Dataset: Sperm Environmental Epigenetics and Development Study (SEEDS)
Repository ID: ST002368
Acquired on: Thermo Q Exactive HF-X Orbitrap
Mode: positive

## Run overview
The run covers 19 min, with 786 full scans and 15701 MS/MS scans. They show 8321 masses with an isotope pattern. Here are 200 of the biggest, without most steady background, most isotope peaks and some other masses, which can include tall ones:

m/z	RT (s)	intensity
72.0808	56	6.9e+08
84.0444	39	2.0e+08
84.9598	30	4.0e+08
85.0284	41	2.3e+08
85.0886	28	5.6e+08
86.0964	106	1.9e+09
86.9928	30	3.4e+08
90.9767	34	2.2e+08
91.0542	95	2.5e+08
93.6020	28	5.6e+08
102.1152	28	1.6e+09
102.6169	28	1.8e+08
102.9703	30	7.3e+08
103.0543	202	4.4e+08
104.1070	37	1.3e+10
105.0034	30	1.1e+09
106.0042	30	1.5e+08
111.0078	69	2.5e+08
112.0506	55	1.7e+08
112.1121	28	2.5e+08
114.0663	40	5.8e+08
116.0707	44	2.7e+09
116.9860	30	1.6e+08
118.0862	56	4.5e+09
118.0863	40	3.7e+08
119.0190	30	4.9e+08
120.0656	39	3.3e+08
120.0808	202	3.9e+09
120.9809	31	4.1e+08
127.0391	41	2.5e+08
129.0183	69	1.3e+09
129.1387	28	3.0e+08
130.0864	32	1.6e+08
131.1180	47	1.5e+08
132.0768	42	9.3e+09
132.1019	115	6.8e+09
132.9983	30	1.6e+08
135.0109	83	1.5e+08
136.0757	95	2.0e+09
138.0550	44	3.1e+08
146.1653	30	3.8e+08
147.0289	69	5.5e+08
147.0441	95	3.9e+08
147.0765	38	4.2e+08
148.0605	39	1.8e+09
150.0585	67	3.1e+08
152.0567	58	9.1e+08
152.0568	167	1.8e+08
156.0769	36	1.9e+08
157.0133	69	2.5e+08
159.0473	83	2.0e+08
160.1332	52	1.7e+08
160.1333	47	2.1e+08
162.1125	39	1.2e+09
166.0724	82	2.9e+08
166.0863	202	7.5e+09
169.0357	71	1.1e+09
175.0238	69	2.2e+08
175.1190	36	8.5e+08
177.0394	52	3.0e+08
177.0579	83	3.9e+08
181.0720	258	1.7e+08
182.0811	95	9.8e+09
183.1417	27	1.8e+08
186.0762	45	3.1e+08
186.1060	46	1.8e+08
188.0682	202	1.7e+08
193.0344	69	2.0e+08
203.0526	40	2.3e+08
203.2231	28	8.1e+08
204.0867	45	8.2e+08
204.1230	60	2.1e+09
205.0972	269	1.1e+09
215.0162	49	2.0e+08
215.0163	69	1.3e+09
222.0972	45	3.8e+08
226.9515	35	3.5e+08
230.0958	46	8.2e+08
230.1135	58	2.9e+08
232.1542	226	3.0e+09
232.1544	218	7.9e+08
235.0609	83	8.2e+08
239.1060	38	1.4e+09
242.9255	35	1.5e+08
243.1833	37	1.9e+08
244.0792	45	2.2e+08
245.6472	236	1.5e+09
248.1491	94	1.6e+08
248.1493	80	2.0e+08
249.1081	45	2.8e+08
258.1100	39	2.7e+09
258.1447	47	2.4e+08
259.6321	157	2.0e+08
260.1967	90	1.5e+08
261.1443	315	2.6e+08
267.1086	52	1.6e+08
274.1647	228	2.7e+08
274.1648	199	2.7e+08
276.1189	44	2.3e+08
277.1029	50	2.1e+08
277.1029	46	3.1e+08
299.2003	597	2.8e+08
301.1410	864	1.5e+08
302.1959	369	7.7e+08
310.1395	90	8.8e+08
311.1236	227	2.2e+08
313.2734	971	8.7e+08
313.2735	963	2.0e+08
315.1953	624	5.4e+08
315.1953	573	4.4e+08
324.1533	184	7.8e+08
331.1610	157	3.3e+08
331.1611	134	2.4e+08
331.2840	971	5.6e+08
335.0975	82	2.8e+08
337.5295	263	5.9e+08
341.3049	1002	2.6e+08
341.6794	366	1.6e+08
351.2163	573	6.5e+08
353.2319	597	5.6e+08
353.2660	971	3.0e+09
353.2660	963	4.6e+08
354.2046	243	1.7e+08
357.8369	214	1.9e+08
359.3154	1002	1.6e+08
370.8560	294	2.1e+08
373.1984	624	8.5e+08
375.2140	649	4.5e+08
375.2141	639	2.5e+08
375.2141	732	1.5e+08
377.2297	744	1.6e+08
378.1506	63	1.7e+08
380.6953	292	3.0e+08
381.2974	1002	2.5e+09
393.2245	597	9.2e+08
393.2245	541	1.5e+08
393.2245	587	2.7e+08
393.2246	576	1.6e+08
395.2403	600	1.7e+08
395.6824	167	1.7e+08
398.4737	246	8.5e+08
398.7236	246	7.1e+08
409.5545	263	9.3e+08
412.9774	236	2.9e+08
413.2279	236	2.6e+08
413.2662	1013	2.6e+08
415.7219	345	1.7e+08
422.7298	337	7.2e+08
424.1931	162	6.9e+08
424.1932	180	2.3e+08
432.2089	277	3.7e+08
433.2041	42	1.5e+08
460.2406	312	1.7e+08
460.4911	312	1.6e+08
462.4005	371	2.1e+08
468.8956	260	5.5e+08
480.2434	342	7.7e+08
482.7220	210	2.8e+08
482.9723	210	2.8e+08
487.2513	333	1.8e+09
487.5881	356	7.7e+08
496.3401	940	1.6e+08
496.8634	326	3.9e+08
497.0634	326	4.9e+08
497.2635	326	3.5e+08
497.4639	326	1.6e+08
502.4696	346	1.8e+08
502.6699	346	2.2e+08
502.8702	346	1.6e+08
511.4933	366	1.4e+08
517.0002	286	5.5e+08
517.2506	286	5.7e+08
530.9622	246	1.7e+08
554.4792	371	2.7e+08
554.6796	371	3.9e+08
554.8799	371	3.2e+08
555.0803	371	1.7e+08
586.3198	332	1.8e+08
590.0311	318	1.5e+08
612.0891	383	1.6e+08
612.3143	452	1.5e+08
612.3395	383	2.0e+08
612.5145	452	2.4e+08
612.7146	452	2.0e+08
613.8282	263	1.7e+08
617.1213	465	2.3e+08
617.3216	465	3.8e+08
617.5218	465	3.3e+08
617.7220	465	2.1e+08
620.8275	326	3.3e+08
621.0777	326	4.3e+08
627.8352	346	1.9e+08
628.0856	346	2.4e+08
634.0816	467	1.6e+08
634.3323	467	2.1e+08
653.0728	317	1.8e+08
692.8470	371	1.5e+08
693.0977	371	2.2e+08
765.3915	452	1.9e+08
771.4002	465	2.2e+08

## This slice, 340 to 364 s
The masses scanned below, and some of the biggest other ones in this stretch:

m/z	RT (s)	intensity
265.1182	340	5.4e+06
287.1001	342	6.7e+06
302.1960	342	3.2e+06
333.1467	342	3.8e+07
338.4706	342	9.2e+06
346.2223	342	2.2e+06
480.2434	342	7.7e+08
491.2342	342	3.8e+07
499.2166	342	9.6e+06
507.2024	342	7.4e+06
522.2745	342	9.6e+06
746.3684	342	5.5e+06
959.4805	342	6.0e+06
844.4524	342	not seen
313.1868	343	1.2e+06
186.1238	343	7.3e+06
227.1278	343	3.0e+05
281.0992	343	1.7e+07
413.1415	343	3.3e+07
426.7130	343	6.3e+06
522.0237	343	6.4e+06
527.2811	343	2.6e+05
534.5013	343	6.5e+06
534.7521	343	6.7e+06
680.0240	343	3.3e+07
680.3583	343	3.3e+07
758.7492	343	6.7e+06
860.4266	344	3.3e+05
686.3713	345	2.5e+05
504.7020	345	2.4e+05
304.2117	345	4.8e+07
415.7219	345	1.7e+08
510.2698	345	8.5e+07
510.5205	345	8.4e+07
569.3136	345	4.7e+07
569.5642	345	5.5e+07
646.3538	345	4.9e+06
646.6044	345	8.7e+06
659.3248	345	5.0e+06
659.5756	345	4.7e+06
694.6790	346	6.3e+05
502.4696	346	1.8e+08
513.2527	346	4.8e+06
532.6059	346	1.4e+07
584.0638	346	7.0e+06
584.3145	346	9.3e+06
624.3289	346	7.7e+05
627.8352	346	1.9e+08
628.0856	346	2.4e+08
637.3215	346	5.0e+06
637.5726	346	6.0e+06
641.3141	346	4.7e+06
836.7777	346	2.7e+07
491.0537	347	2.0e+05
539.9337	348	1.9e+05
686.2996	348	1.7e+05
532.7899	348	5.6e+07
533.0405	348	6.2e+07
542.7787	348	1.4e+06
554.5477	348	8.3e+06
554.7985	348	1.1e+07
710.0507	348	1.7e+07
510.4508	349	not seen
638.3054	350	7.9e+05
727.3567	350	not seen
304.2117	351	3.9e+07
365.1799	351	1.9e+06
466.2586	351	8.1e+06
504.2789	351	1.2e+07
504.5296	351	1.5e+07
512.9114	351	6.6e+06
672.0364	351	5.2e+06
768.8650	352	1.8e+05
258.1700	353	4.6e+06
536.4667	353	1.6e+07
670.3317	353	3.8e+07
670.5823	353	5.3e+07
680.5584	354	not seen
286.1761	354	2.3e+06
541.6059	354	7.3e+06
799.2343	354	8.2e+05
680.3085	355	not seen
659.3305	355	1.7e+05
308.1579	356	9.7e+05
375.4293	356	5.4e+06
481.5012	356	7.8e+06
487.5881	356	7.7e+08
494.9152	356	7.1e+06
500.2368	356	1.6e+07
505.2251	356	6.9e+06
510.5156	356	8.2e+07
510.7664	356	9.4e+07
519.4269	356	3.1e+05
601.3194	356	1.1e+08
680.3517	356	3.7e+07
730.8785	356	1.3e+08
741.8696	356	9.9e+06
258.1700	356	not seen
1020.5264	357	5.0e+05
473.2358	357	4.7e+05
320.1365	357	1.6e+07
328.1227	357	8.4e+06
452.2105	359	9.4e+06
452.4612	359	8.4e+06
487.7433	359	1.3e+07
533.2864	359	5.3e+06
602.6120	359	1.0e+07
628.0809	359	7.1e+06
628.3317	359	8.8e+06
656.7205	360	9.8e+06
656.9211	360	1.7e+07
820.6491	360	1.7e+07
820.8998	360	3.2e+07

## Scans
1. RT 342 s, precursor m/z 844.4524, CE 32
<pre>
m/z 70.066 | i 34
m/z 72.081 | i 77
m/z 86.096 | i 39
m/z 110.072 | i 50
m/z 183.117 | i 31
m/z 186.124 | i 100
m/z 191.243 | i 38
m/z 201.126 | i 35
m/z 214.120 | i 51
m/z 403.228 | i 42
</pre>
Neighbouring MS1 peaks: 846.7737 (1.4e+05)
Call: Ion formula probably C35H62N11O13+. This scan alone may not settle the call. (p = 0.70).
Annotated peaks: 201.126: C12H15N3+• | 186.124: C8H16N3O2+ | 183.117: C14H15+ | 110.072: C5H8N3+ | 86.096: C5H12N+ | 72.081: C4H10N+ | 70.066: C4H8N+

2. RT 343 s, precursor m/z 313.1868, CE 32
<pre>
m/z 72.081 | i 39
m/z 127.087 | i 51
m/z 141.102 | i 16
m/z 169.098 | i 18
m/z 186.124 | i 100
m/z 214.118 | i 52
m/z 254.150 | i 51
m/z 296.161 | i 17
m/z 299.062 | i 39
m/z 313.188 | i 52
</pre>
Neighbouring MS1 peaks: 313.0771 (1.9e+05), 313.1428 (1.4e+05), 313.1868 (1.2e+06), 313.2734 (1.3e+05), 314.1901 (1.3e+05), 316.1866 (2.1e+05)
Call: Ion formula C14H25N4O4+; adduct and structure open. (p = 0.99).
Annotated peaks: 313.188: precursor | 296.161: C14H22N3O4+ (loss of NH3) | 254.150: C12H20N3O3+ (loss of C2H5NO) | 214.118: C9H16N3O3+ (loss of C5H9NO) | 186.124: C8H16N3O2+ | 169.098: C8H13N2O2+ | 141.102: C7H13N2O+ | 127.087: C6H11N2O+ | 72.081: C4H10N+

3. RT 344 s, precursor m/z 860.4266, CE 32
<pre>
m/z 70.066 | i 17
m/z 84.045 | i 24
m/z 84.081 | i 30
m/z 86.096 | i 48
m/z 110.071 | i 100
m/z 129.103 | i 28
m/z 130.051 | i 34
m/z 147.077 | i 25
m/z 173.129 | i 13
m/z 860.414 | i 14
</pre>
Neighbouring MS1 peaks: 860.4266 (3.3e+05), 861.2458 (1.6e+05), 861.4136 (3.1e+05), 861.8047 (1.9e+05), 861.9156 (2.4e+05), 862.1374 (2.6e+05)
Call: Low-mass fragments fit 173.129 C8H17N2O2+, 130.051 C5H8NO3+, 110.071 C5H8N3+, 86.096 C5H12N+, 84.081 C5H10N+, 84.045 C4H6NO+, 70.066 C4H8N+. No confident formula. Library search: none.

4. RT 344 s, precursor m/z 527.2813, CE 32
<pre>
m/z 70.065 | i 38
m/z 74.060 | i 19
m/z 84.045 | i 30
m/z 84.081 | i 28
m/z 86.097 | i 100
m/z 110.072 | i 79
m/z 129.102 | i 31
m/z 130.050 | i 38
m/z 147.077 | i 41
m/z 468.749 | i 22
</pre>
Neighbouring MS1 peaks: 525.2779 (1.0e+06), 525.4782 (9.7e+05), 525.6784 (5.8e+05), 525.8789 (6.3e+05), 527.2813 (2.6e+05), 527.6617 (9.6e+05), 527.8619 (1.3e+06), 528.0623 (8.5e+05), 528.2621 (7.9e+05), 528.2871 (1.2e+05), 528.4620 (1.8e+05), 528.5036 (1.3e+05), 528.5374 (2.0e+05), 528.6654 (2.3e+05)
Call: Low-mass fragments fit 147.077 C5H11N2O3+, 130.050 C5H8NO3+, 129.102 C6H13N2O+, 110.072 C5H8N3+, 86.097 C5H12N+, 84.081 C5H10N+, 84.045 C4H6NO+, 74.060 C3H8NO+, 70.065 C4H8N+. No confident formula. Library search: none. The spectrum may be mixed.

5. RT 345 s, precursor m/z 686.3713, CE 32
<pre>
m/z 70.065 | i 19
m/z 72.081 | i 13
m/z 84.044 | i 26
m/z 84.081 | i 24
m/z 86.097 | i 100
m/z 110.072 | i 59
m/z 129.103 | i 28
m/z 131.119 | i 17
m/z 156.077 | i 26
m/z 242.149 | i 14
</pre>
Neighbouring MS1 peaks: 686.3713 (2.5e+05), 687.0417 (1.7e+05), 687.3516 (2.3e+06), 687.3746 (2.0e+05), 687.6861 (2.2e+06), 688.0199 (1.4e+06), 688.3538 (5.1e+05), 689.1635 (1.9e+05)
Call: Low-mass fragments fit 156.077 C6H10N3O2+, 129.103 C6H13N2O+, 110.072 C5H8N3+, 86.097 C5H12N+, 84.081 C5H10N+, 84.044 C4H6NO+, 72.081 C4H10N+, 70.065 C4H8N+. No confident formula. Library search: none.

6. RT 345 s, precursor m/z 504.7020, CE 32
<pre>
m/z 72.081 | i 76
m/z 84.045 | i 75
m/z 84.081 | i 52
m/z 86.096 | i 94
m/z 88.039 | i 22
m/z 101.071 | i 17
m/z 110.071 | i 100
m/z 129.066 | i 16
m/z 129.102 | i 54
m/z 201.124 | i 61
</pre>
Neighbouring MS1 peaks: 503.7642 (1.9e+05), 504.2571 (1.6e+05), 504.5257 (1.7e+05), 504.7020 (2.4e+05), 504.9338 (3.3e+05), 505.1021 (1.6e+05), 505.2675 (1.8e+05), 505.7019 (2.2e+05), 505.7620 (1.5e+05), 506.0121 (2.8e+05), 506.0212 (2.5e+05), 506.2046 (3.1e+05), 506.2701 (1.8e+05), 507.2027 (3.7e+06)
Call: Low-mass fragments fit 129.102 C6H13N2O+, 129.066 C5H9N2O2+, 110.071 C5H8N3+, 101.071 C4H9N2O+, 88.039 C3H6NO2+, 86.096 C5H12N+, 84.081 C5H10N+, 84.045 C4H6NO+, 72.081 C4H10N+. No confident formula. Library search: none. The spectrum may be mixed.

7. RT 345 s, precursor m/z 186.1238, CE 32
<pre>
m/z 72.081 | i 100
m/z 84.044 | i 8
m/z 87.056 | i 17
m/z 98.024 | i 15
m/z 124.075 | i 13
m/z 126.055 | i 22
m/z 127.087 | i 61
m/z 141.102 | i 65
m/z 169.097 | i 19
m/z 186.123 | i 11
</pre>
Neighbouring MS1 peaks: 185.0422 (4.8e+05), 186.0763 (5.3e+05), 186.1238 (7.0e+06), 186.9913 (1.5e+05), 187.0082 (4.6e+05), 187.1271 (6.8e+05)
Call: Ion formula probably C8H16N3O2+. (p = 0.89).
Annotated peaks: 186.123: precursor | 169.097: C8H13N2O2+ (loss of NH3) | 141.102: C7H13N2O+ (loss of CH3NO) | 127.087: C6H11N2O+ (loss of C2H5NO) | 126.055: C6H8NO2+ (loss of C2H8N2) | 124.075: C7H10NO+ (loss of CH6N2O) | 98.024: C4H4NO2+ (loss of C4H12N2) | 87.056: C3H7N2O+ (loss of C5H9NO) | 84.044: C4H6NO+ | 72.081: C4H10N+

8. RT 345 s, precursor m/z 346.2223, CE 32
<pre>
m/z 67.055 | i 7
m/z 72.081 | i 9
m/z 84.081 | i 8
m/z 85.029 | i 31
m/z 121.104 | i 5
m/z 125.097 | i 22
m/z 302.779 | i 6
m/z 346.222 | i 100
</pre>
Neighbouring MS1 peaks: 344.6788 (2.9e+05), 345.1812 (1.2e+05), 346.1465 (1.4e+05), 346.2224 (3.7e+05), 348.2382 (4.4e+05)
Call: Ion formula probably C17H32NO6+. (p = 0.71).
Annotated peaks: 346.222: precursor | 125.097: C8H13O+ | 85.029: C4H5O2+ | 84.081: C5H10N+ | 72.081: C4H10N+ | 67.055: C5H7+

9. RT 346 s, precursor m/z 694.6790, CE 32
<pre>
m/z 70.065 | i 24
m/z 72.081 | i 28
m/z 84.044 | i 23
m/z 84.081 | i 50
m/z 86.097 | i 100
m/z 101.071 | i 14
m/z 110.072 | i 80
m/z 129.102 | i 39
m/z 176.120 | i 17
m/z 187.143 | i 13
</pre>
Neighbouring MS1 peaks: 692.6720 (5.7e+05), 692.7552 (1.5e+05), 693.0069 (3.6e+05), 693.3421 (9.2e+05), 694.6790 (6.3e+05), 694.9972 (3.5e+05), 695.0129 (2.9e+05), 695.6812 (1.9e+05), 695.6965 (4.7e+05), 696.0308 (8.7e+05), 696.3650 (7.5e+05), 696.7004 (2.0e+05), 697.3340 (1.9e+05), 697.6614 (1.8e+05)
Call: Low-mass fragments fit 129.102 C6H13N2O+, 110.072 C5H8N3+, 101.071 C4H9N2O+, 86.097 C5H12N+, 84.081 C5H10N+, 84.044 C4H6NO+, 72.081 C4H10N+, 70.065 C4H8N+. No confident formula. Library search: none. The spectrum may be mixed.

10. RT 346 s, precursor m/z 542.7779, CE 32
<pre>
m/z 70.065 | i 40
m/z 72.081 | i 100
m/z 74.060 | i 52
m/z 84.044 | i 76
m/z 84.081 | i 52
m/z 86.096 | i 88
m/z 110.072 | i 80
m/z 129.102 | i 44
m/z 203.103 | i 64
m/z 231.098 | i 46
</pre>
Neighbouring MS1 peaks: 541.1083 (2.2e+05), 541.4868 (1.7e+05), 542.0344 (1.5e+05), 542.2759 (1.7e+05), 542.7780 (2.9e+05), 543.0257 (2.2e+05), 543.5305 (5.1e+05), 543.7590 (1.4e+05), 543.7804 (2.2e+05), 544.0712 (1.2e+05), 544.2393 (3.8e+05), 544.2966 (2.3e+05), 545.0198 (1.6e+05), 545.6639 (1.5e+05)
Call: Low-mass fragments fit 129.102 C6H13N2O+, 110.072 C5H8N3+, 86.096 C5H12N+, 84.081 C5H10N+, 84.044 C4H6NO+, 74.060 C3H8NO+, 72.081 C4H10N+, 70.065 C4H8N+. No confident formula. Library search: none. The spectrum may be mixed.

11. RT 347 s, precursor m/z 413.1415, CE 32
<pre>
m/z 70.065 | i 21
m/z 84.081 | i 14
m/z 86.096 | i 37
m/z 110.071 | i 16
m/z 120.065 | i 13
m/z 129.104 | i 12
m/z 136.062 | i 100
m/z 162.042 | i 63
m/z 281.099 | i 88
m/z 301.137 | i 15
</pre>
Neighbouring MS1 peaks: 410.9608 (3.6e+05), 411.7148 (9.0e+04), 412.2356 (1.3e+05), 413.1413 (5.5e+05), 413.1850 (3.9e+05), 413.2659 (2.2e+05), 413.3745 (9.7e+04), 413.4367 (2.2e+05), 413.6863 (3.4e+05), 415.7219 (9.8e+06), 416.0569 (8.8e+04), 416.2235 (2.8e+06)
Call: Likely N6-Threonylcarbamoyladenosine, CC(O)C(NC(=O)Nc1ncnc2c1ncn2C1OC(CO)C(O)C1O)C(=O)O (C15H20N6O8, [M+H]+). (p = 0.72) The spectrum may be mixed.
Possible structures for C15H20N6O8 [M+H]+ (probability): N6-Threonylcarbamoyladenosine, CC(O)C(NC(=O)Nc1ncnc2c1ncn2C1OC(CO)C(O)C1O)C(=O)O 0.72 | CC(O)C(NC(=O)Nc1ncnc2nc[nH]c12)C(=O)OC1OC(CO)C(O)C1O 0.03 | something else 0.25
Annotated peaks: 301.137: C11H19N5O5+• | 281.099: C10H13N6O4+ | 162.042: C6H4N5O+ | 136.062: C5H6N5+ protonated adenine | 120.065: C4H10NO3+ | 110.071: C5H8N3+ | 86.096: C5H12N+ | 84.081: C5H10N+ | 70.065: C4H8N+

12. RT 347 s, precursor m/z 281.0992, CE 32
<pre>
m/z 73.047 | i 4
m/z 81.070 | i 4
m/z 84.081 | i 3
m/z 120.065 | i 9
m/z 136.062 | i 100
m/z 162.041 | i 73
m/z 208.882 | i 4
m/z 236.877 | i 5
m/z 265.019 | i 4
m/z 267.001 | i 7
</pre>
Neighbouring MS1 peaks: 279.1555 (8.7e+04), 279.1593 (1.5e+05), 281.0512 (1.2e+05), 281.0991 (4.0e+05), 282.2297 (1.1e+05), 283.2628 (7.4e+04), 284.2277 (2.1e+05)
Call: [M+H]+ of C10H12N6O4; best candidate, uncertain: 3-hydroxy-2-(7H-purin-6-ylcarbamoylamino)butanoic acid, CC(O)C(NC(=O)Nc1ncnc2nc[nH]c12)C(=O)O. (p = 0.65).
Possible structures for C10H12N6O4 [M+H]+ (probability): 3-hydroxy-2-(7H-purin-6-ylcarbamoylamino)butanoic acid, CC(O)C(NC(=O)Nc1ncnc2nc[nH]c12)C(=O)O 0.65 | something else 0.35
Annotated peaks: 162.041: C6H4N5O+ | 136.062: C5H6N5+ | 120.065: C4H10NO3+

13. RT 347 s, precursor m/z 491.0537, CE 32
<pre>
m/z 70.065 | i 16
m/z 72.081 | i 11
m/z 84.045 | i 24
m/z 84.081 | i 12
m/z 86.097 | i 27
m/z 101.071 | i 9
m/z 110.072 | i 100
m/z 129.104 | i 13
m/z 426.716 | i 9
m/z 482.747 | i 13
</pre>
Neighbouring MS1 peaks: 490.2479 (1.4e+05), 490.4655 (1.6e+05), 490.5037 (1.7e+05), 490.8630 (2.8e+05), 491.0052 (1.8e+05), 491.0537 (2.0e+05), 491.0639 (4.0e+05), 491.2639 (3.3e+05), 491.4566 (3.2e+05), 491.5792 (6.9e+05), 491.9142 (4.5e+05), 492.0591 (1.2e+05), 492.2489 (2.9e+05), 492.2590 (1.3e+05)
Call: Low-mass fragments fit 110.072 C5H8N3+, 101.071 C4H9N2O+, 86.097 C5H12N+, 84.081 C5H10N+, 84.045 C4H6NO+, 72.081 C4H10N+, 70.065 C4H8N+. No confident formula. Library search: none. The spectrum may be mixed.

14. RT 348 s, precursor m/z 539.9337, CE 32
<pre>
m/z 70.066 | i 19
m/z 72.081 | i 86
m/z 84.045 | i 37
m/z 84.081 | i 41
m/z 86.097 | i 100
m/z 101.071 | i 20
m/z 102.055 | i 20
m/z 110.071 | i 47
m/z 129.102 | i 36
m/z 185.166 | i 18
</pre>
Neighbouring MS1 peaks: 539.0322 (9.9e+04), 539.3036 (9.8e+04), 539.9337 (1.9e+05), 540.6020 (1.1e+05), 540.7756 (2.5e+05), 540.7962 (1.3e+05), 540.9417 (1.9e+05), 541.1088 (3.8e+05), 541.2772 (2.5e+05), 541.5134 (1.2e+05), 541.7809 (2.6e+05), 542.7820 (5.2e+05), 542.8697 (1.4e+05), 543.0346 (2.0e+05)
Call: Low-mass fragments fit 129.102 C6H13N2O+, 110.071 C5H8N3+, 102.055 C4H8NO2+, 101.071 C4H9N2O+, 86.097 C5H12N+, 84.081 C5H10N+, 84.045 C4H6NO+, 72.081 C4H10N+, 70.066 C4H8N+. No confident formula. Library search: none. The spectrum may be mixed.

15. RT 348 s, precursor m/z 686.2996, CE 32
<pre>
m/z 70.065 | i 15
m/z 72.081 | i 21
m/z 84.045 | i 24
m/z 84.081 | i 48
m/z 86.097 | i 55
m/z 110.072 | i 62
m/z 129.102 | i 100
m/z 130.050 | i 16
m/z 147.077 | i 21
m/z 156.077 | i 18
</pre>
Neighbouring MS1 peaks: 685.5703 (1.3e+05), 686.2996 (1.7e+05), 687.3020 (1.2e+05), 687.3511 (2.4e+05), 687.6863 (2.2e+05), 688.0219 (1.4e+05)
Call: Low-mass fragments fit 156.077 C6H10N3O2+, 130.050 C5H8NO3+, 129.102 C6H13N2O+, 110.072 C5H8N3+, 86.097 C5H12N+, 84.081 C5H10N+, 84.045 C4H6NO+, 72.081 C4H10N+, 70.065 C4H8N+. No confident formula. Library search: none.

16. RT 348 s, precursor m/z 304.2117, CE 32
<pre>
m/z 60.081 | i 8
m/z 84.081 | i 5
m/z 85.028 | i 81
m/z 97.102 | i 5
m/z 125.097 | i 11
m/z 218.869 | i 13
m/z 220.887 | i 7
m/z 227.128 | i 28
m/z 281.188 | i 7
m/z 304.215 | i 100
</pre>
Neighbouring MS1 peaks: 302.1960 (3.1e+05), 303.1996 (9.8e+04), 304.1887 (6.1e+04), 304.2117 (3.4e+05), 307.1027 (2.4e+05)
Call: acylcarnitine; CAR 8:0;O; C15H29NO5; [M+H]+.
Annotated peaks: 304.215: precursor | 227.128: C12H19O4+ | 125.097: C8H13O+ | 97.102: C7H13+ | 85.028: C4H5O2+ | 84.081: C5H10N+ | 60.081: C3H10N+

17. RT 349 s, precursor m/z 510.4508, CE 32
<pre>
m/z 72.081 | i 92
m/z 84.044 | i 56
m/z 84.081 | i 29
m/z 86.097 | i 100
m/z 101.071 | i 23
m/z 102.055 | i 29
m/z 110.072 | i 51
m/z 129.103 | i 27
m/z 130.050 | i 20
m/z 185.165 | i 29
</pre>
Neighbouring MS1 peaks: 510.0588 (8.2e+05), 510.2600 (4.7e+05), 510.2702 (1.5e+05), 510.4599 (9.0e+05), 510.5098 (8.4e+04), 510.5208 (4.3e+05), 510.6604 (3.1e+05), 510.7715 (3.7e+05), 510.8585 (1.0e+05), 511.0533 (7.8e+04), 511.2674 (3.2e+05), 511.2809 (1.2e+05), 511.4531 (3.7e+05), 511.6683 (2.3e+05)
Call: Low-mass fragments fit 130.050 C5H8NO3+, 129.103 C6H13N2O+, 110.072 C5H8N3+, 102.055 C4H8NO2+, 101.071 C4H9N2O+, 86.097 C5H12N+, 84.081 C5H10N+, 84.044 C4H6NO+, 72.081 C4H10N+. Formula candidates: C31H60NO4+ 0.21. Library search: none.

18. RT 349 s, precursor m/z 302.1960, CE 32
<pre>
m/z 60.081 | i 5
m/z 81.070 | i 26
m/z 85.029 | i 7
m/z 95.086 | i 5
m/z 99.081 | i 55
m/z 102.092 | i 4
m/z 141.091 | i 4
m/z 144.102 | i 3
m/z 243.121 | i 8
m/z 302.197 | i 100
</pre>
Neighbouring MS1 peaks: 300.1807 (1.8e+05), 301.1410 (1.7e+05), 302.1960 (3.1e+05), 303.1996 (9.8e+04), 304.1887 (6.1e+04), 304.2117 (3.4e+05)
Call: Ion formula C15H28NO5+; adduct and structure open. (p = 1.00).
Annotated peaks: 302.197: precursor | 144.102: C7H14NO2+ | 141.091: C8H13O2+ | 102.092: C5H12NO+ | 99.081: C6H11O+ | 95.086: C7H11+ | 85.029: C4H5O2+ | 81.070: C6H9+ | 60.081: C3H10N+

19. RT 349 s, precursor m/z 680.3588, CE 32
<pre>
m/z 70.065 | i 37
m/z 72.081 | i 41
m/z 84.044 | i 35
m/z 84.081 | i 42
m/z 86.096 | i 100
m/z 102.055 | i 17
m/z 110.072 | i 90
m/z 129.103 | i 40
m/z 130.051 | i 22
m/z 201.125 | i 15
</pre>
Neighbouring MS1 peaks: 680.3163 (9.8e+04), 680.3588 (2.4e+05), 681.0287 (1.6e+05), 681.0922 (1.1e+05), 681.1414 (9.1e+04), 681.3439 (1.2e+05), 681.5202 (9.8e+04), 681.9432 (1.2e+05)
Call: Low-mass fragments fit 129.103 C6H13N2O+, 110.072 C5H8N3+, 102.055 C4H8NO2+, 86.096 C5H12N+, 84.081 C5H10N+, 84.044 C4H6NO+, 72.081 C4H10N+, 70.065 C4H8N+. No confident formula. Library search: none. The spectrum may be mixed.

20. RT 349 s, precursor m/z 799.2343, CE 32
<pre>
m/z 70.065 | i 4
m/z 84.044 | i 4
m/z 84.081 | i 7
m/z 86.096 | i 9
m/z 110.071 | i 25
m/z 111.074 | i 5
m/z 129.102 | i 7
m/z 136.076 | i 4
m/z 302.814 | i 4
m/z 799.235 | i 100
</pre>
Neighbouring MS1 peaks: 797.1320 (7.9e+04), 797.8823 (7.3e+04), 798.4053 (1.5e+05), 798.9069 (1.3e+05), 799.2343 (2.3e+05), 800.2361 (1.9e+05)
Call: Low-mass fragments fit 136.076 C8H10NO+, 129.102 C6H13N2O+, 110.071 C5H8N3+, 86.096 C5H12N+, 84.081 C5H10N+, 84.044 C4H6NO+, 70.065 C4H8N+. No confident formula. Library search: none.

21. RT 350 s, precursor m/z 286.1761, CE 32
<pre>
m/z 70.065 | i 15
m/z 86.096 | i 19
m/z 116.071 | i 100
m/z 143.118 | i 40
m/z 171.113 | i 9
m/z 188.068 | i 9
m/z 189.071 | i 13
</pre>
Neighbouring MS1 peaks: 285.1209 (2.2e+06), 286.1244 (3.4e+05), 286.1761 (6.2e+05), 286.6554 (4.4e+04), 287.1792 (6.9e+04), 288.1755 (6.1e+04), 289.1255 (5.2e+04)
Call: Ion C13H24N3O4+, likely [M+H]+ of C13H23N3O4; structure open. (p = 0.95).
Possible structures for C13H23N3O4 [M+H]+ (probability): Gly-Leu-Pro, CC(C)CC(NC(=O)CN)C(=O)N1CCCC1C(=O)O 0.14 | Ala-Val-Pro, CC(N)C(=O)NC(C(=O)N1CCCC1C(=O)O)C(C)C 0.09 | Gly-Ile-Pro, CCC(C)C(NC(=O)CN)C(=O)N1CCCC1C(=O)O 0.06 | CC(C)CC(N)C(=O)NCC(=O)N1CCCC1C(=O)O 0.06 | Val-Ala-Pro, CC(NC(=O)C(N)C(C)C)C(=O)N1CCCC1C(=O)O 0.03 | something else 0.62
Annotated peaks: 171.113: C8H15N2O2+ | 143.118: C7H15N2O+ | 116.071: C5H10NO2+ | 86.096: C5H12N+ | 70.065: C4H8N+

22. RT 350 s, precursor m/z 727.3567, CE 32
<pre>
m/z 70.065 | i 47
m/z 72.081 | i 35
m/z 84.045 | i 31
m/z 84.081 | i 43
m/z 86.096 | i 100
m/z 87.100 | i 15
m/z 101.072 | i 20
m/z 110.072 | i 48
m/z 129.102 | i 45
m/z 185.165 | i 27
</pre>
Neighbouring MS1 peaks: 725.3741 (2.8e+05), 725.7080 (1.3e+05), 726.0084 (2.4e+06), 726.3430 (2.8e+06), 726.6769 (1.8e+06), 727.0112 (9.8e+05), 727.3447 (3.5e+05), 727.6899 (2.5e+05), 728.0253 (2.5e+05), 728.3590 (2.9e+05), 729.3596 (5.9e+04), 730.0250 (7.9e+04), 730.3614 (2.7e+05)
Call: Low-mass fragments fit 129.102 C6H13N2O+, 110.072 C5H8N3+, 86.096 C5H12N+, 84.081 C5H10N+, 84.045 C4H6NO+, 72.081 C4H10N+, 70.065 C4H8N+. No confident formula. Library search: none.

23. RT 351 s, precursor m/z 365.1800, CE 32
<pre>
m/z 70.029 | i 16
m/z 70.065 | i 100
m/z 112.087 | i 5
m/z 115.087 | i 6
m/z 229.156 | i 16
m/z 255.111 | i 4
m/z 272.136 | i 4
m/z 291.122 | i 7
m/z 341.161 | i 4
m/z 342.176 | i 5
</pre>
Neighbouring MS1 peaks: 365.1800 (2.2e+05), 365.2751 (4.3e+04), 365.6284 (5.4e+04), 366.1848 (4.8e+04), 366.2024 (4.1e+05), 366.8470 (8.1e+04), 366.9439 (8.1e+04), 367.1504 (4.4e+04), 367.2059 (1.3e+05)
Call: Low-mass fragments fit 115.087 C5H11N2O+, 112.087 C5H10N3+, 70.065 C4H8N+, 70.029 C3H4NO+. Formula candidates: C15H26N4NaO5+ 0.09. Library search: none.

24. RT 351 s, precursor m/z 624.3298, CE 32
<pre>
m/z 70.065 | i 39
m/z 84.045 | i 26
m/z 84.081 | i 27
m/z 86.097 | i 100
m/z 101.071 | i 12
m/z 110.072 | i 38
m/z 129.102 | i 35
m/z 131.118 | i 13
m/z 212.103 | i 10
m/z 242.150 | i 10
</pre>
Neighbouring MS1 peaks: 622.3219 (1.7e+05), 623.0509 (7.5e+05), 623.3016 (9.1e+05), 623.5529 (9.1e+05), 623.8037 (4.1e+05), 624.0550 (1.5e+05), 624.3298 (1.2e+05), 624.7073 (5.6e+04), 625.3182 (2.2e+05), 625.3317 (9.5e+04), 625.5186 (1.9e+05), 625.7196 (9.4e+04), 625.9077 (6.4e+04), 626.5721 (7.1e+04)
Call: Low-mass fragments fit 131.118 C6H15N2O+, 129.102 C6H13N2O+, 110.072 C5H8N3+, 101.071 C4H9N2O+, 86.097 C5H12N+, 84.081 C5H10N+, 84.045 C4H6NO+, 70.065 C4H8N+. No confident formula. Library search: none. The spectrum may be mixed.

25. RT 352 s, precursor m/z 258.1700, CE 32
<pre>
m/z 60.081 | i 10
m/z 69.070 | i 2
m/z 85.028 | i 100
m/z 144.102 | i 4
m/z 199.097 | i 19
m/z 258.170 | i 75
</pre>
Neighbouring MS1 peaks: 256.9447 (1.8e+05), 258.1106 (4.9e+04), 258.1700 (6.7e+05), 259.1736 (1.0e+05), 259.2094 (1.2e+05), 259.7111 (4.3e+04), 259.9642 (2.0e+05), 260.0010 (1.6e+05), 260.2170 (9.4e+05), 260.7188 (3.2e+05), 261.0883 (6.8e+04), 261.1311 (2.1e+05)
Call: Lipid: CAR 6:1 (C13H23NO4, [M+H]+).
Annotated peaks: 258.170: precursor | 199.097: C10H15O4+ (loss of C3H9N) | 85.028: C4H5O2+ | 60.081: C3H10N+

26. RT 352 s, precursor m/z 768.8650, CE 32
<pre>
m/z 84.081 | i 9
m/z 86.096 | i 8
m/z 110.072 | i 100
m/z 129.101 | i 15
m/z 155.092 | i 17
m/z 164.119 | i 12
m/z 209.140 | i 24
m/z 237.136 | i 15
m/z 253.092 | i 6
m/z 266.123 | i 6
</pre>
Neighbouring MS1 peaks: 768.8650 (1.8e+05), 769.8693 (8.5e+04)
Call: Low-mass fragments fit 110.072 C5H8N3+, 86.096 C5H12N+, 84.081 C5H10N+. No confident formula. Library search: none.

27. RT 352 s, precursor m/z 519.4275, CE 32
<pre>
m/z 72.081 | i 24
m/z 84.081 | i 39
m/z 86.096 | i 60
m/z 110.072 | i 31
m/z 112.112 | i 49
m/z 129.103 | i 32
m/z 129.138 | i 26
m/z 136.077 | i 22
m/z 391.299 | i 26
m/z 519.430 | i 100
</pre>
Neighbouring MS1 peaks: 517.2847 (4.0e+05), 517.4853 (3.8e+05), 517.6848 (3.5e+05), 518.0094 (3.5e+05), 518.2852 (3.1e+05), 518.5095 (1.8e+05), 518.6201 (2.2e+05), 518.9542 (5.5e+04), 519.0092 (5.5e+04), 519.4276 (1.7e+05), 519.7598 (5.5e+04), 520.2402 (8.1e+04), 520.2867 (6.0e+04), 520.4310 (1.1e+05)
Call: Low-mass fragments fit 129.103 C6H13N2O+, 112.112 C7H14N+, 110.072 C5H8N3+, 86.096 C5H12N+, 84.081 C5H10N+, 72.081 C4H10N+. No confident formula. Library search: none.

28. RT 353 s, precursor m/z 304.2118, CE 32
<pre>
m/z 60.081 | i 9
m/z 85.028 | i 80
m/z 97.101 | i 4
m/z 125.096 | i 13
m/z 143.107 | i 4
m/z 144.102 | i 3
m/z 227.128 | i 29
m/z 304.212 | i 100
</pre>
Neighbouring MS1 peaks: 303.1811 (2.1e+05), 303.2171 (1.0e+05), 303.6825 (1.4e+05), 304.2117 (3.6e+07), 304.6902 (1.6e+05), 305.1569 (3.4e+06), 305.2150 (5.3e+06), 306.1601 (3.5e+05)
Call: CAR 8:0;O, C15H29NO5, [M+H]+; acylcarnitine by its class-specific fragments. The places of the oxygens and of any double bond are not determined.
Annotated peaks: 304.212: precursor | 227.128: C12H19O4+ | 144.102: C7H14NO2+ | 143.107: C8H15O2+ | 125.096: C8H13O+ | 97.101: C7H13+ | 85.028: C4H5O2+ | 60.081: C3H10N+

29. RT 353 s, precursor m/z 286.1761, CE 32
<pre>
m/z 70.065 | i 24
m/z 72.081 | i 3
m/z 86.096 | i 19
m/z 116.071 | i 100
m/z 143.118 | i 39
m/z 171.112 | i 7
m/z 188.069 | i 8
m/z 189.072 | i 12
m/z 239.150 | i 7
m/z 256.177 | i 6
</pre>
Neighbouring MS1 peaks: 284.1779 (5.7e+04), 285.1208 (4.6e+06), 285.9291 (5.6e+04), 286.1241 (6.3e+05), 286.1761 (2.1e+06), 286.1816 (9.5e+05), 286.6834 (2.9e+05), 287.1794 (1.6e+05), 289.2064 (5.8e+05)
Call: [M+H]+ of C13H23N3O4; a weak lead is Ala-Val-Pro, CC(N)C(=O)NC(C(=O)N1CCCC1C(=O)O)C(C)C or something close to it. (p = 0.50).
Annotated peaks: 171.112: C8H15N2O2+ | 143.118: C7H15N2O+ | 116.071: C5H10NO2+ | 86.096: C5H12N+ | 70.065: C4H8N+

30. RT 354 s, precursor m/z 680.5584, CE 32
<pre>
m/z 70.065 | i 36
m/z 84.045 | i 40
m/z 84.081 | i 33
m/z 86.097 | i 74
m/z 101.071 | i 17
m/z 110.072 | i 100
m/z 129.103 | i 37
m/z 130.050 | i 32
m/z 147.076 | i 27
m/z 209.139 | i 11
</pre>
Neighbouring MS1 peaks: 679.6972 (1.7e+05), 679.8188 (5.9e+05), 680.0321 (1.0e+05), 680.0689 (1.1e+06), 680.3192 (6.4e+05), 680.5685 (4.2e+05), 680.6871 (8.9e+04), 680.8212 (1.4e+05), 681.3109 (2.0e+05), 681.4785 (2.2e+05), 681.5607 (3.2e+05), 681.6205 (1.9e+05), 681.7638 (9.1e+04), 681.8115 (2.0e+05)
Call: Low-mass fragments fit 147.076 C5H11N2O3+, 130.050 C5H8NO3+, 129.103 C6H13N2O+, 110.072 C5H8N3+, 101.071 C4H9N2O+, 86.097 C5H12N+, 84.081 C5H10N+, 84.045 C4H6NO+, 70.065 C4H8N+. Formula candidates: C39H74N3O6+ 0.09. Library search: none.

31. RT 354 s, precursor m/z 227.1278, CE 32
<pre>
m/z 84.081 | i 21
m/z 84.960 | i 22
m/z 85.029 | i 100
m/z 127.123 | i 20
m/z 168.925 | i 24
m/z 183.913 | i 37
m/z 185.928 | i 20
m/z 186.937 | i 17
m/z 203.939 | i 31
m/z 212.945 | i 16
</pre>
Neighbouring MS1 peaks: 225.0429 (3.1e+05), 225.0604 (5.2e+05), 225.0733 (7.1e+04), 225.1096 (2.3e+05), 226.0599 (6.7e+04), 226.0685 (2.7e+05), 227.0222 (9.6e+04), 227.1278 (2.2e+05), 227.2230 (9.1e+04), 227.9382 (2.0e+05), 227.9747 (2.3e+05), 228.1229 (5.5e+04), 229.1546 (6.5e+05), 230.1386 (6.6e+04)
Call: Low-mass fragments fit 85.029 C4H5O2+, 84.081 C5H10N+. No confident formula. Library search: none.

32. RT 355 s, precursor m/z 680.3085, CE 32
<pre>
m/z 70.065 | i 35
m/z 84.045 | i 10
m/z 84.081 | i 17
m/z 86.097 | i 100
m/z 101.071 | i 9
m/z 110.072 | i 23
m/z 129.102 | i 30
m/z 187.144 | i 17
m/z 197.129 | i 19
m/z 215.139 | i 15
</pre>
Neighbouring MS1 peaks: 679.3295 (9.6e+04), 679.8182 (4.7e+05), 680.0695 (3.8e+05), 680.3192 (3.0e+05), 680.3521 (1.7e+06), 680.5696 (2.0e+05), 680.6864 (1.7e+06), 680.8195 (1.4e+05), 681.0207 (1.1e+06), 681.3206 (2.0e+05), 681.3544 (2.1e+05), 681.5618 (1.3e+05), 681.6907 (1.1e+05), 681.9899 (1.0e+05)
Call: Low-mass fragments fit 129.102 C6H13N2O+, 110.072 C5H8N3+, 101.071 C4H9N2O+, 86.097 C5H12N+, 84.081 C5H10N+, 84.045 C4H6NO+, 70.065 C4H8N+. No confident formula. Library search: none.

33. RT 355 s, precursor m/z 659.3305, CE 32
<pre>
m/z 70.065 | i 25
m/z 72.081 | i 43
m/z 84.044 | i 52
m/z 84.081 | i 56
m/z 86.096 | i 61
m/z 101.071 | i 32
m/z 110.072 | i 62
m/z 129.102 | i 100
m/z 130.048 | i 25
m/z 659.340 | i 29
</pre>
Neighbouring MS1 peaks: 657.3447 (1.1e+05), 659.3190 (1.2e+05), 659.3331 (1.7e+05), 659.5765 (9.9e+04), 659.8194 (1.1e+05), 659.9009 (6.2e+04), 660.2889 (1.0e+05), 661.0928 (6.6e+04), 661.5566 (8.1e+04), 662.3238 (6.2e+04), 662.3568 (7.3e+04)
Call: Low-mass fragments fit 129.102 C6H13N2O+, 101.071 C4H9N2O+, 86.096 C5H12N+, 84.081 C5H10N+, 84.044 C4H6NO+, 72.081 C4H10N+, 70.065 C4H8N+. No confident formula. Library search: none. The spectrum may be mixed.

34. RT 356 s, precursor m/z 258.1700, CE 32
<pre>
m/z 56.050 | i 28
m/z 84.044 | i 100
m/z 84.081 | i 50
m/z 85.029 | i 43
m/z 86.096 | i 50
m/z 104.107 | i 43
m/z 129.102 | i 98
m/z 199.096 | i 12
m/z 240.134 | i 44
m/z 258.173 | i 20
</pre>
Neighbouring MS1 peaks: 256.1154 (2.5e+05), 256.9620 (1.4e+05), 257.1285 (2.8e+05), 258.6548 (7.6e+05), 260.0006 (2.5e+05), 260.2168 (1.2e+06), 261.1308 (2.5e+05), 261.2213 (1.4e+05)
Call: Ion formula probably C13H24NO4+. This scan alone may not settle the call. (p = 0.76).
Annotated peaks: 258.173: precursor | 199.096: C10H15O4+ (loss of C3H9N) | 104.107: C5H14NO+ | 86.096: C5H12N+ | 85.029: C4H5O2+ | 84.081: C5H10N+ | 84.044: C4H6NO+ | 56.050: C3H6N+

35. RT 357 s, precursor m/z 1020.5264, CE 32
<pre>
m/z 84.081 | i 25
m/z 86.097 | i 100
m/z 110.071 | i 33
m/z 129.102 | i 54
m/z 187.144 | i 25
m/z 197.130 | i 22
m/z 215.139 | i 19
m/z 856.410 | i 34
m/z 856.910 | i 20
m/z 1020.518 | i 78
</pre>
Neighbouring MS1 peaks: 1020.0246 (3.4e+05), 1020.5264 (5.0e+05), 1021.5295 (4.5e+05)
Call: Low-mass fragments fit 129.102 C6H13N2O+, 110.071 C5H8N3+, 86.097 C5H12N+, 84.081 C5H10N+. No confident formula. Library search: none.

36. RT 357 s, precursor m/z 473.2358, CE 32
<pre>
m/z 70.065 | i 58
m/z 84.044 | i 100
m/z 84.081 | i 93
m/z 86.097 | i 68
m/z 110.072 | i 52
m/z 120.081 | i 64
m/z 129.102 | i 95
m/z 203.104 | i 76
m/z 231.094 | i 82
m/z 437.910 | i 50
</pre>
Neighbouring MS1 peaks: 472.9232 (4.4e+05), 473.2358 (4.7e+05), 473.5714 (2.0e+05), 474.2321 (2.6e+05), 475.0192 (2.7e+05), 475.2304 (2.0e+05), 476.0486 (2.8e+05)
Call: Ion formula probably C19H33N6O8+. This ion alone may not settle the call. (p = 0.50) The spectrum may be mixed.
Annotated peaks: 231.094: C4H15N4O7+ | 129.102: C6H13N2O+ | 120.081: C8H10N+ | 110.072: C5H8N3+ | 86.097: C5H12N+ | 84.081: C5H10N+ | 84.044: C4H6NO+ | 70.065: C4H8N+

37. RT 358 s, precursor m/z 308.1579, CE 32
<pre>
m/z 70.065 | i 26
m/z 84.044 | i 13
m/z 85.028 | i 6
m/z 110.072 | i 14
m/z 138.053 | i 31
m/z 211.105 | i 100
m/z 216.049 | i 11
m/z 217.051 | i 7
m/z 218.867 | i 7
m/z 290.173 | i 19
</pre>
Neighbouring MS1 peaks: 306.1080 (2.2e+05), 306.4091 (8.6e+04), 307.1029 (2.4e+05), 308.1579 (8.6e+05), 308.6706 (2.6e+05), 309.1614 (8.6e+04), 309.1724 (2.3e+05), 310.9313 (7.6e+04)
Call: Elutes with scan 29, and the two masses fit one molecule, C13H23N3O4, as [M+H]+ there and [M+Na]+ here. Without that clue: Low-mass fragments fit 85.028 C4H5O2+, 84.044 C4H6NO+, 70.065 C4H8N+. Formula candidates: C13H23N3NaO4+ 0.36. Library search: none.

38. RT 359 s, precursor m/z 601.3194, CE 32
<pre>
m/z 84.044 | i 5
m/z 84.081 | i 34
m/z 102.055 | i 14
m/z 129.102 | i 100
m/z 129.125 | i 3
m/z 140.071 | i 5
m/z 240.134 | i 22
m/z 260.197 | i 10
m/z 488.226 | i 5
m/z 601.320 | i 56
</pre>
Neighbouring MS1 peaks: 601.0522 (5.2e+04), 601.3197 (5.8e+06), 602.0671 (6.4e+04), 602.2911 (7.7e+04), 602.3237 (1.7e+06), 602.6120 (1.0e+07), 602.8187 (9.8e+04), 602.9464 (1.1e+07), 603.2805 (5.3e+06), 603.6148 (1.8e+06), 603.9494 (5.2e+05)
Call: Ion C26H45N6O10+, likely [M+H]+ of C26H44N6O10; structure open. (p = 0.80).
Annotated peaks: 601.320: precursor | 488.226: C21H34N3O10+ | 260.197: C12H26N3O3+ | 240.134: C11H18N3O3+ | 140.071: C7H10NO2+ | 129.102: C6H13N2O+ | 102.055: C4H8NO2+ | 84.081: C5H10N+ | 84.044: C4H6NO+

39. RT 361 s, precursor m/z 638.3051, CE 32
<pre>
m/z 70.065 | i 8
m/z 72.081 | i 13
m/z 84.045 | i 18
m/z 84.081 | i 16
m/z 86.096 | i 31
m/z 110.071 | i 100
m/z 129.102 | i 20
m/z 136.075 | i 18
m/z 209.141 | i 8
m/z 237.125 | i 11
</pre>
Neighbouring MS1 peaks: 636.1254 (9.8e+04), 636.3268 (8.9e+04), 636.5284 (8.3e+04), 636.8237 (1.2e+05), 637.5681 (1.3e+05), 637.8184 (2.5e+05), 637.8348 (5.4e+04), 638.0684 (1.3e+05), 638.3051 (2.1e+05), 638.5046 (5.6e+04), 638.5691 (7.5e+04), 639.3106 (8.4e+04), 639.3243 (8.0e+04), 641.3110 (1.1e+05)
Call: Low-mass fragments fit 129.102 C6H13N2O+, 110.071 C5H8N3+, 86.096 C5H12N+, 84.081 C5H10N+, 84.045 C4H6NO+, 72.081 C4H10N+, 70.065 C4H8N+. No confident formula. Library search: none. The spectrum may be mixed.

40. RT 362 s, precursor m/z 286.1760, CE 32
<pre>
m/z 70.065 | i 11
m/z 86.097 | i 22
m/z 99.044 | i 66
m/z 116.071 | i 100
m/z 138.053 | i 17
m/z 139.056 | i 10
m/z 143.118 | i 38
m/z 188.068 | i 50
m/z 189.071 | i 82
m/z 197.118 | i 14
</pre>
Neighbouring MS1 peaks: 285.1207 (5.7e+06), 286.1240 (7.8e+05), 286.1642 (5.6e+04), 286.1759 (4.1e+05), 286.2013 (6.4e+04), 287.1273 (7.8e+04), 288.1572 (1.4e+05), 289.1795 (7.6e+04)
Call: Ion C13H24N3O4+, likely [M+H]+ of C13H23N3O4; structure open. (p = 0.98).
Possible structures for C13H23N3O4 [M+H]+ (probability): Gly-Ile-Pro, CCC(C)C(NC(=O)CN)C(=O)N1CCCC1C(=O)O 0.07 | Gly-Leu-Pro, CC(C)CC(NC(=O)CN)C(=O)N1CCCC1C(=O)O 0.06 | CC(C)CC(N)C(=O)NCC(=O)N1CCCC1C(=O)O 0.05 | something else 0.82
Annotated peaks: 197.118: C11H17O3+ (loss of C2H7N3O) | 143.118: C7H15N2O+ | 116.071: C5H10NO2+ | 99.044: C5H7O2+ | 86.097: C5H12N+ | 70.065: C4H8N+

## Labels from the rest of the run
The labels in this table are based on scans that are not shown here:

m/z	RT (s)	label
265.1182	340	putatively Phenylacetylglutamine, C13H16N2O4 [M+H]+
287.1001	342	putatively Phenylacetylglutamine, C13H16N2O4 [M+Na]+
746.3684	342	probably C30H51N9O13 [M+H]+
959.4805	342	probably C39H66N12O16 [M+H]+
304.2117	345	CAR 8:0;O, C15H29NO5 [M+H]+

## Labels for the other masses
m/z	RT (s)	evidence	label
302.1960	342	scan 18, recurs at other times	C15H28NO5+ (perhaps background, or a peak's tail)
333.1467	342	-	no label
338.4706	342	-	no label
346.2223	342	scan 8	tentatively C17H32NO6+
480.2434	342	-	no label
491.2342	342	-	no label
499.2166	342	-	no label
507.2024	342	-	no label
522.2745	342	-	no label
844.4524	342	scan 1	tentatively C35H62N11O13+ (not in the survey scan, so doubtful)
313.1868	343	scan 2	C14H25N4O4+
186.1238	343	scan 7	tentatively C8H16N3O2+
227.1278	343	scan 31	no label
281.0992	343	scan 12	tentatively 3-hydroxy-2-(7H-purin-6-ylcarbamoylamino)butanoic acid, C10H12N6O4 [M+H]+
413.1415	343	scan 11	likely N6-Threonylcarbamoyladenosine, C15H20N6O8 [M+H]+ (the spectrum may be mixed)
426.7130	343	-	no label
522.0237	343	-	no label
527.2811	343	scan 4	no label
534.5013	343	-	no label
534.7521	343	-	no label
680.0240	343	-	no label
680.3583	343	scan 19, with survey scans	probably an isotope peak of 680.0240
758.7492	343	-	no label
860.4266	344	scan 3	no label
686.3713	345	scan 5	no label
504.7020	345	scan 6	no label
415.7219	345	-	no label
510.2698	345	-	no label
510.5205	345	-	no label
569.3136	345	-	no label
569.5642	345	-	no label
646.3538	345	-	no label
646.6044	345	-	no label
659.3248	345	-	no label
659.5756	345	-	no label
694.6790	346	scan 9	no label
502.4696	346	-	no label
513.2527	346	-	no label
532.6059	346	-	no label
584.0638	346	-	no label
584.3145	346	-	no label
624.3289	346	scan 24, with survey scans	probably an isotope peak of 623.8272
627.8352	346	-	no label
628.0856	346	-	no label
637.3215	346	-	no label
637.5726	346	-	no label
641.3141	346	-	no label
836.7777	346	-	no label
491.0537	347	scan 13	no label
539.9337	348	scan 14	no label
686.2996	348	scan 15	no label
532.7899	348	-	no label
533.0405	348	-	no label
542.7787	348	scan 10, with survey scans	probably an isotope peak of 542.2766
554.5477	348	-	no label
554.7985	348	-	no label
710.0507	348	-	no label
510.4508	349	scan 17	no label
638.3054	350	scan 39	no label
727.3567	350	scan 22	no label
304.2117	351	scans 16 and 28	CAR 8:0;O, C15H29NO5 [M+H]+
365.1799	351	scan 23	no label
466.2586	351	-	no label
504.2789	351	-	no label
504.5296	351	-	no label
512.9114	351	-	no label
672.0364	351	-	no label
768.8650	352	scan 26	no label
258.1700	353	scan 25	CAR 6:1, C13H23NO4 [M+H]+
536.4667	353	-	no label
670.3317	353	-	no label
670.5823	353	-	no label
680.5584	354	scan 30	no label
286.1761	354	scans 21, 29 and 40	tentatively Ala-Val-Pro or an isomer, C13H23N3O4 [M+H]+
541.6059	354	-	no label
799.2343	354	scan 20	no label
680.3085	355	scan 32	no label
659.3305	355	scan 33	no label
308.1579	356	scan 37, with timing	probably [M+Na]+ of the molecule that gives 286.1761 (tentatively Ala-Val-Pro or an isomer)
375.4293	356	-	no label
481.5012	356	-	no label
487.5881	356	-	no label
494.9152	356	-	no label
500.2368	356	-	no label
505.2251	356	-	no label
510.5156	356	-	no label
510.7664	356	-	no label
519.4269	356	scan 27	no label
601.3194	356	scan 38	probably C26H44N6O10 [M+H]+
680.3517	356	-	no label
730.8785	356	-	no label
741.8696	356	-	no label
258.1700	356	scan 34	tentatively C13H24NO4+ (not in the survey scan, so doubtful)
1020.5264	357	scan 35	no label
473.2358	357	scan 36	tentatively C19H33N6O8+ (the spectrum may be mixed)
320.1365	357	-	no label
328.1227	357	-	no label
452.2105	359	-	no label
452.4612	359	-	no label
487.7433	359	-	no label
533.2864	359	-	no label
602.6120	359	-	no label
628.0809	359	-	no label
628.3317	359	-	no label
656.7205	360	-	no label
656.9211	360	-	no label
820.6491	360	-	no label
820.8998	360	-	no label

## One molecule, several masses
- At 354 s, 2 masses probably come from one molecule, tentatively Ala-Val-Pro or an isomer (C13H23N3O4): 286.1761 [M+H]+ and 308.1579 [M+Na]+.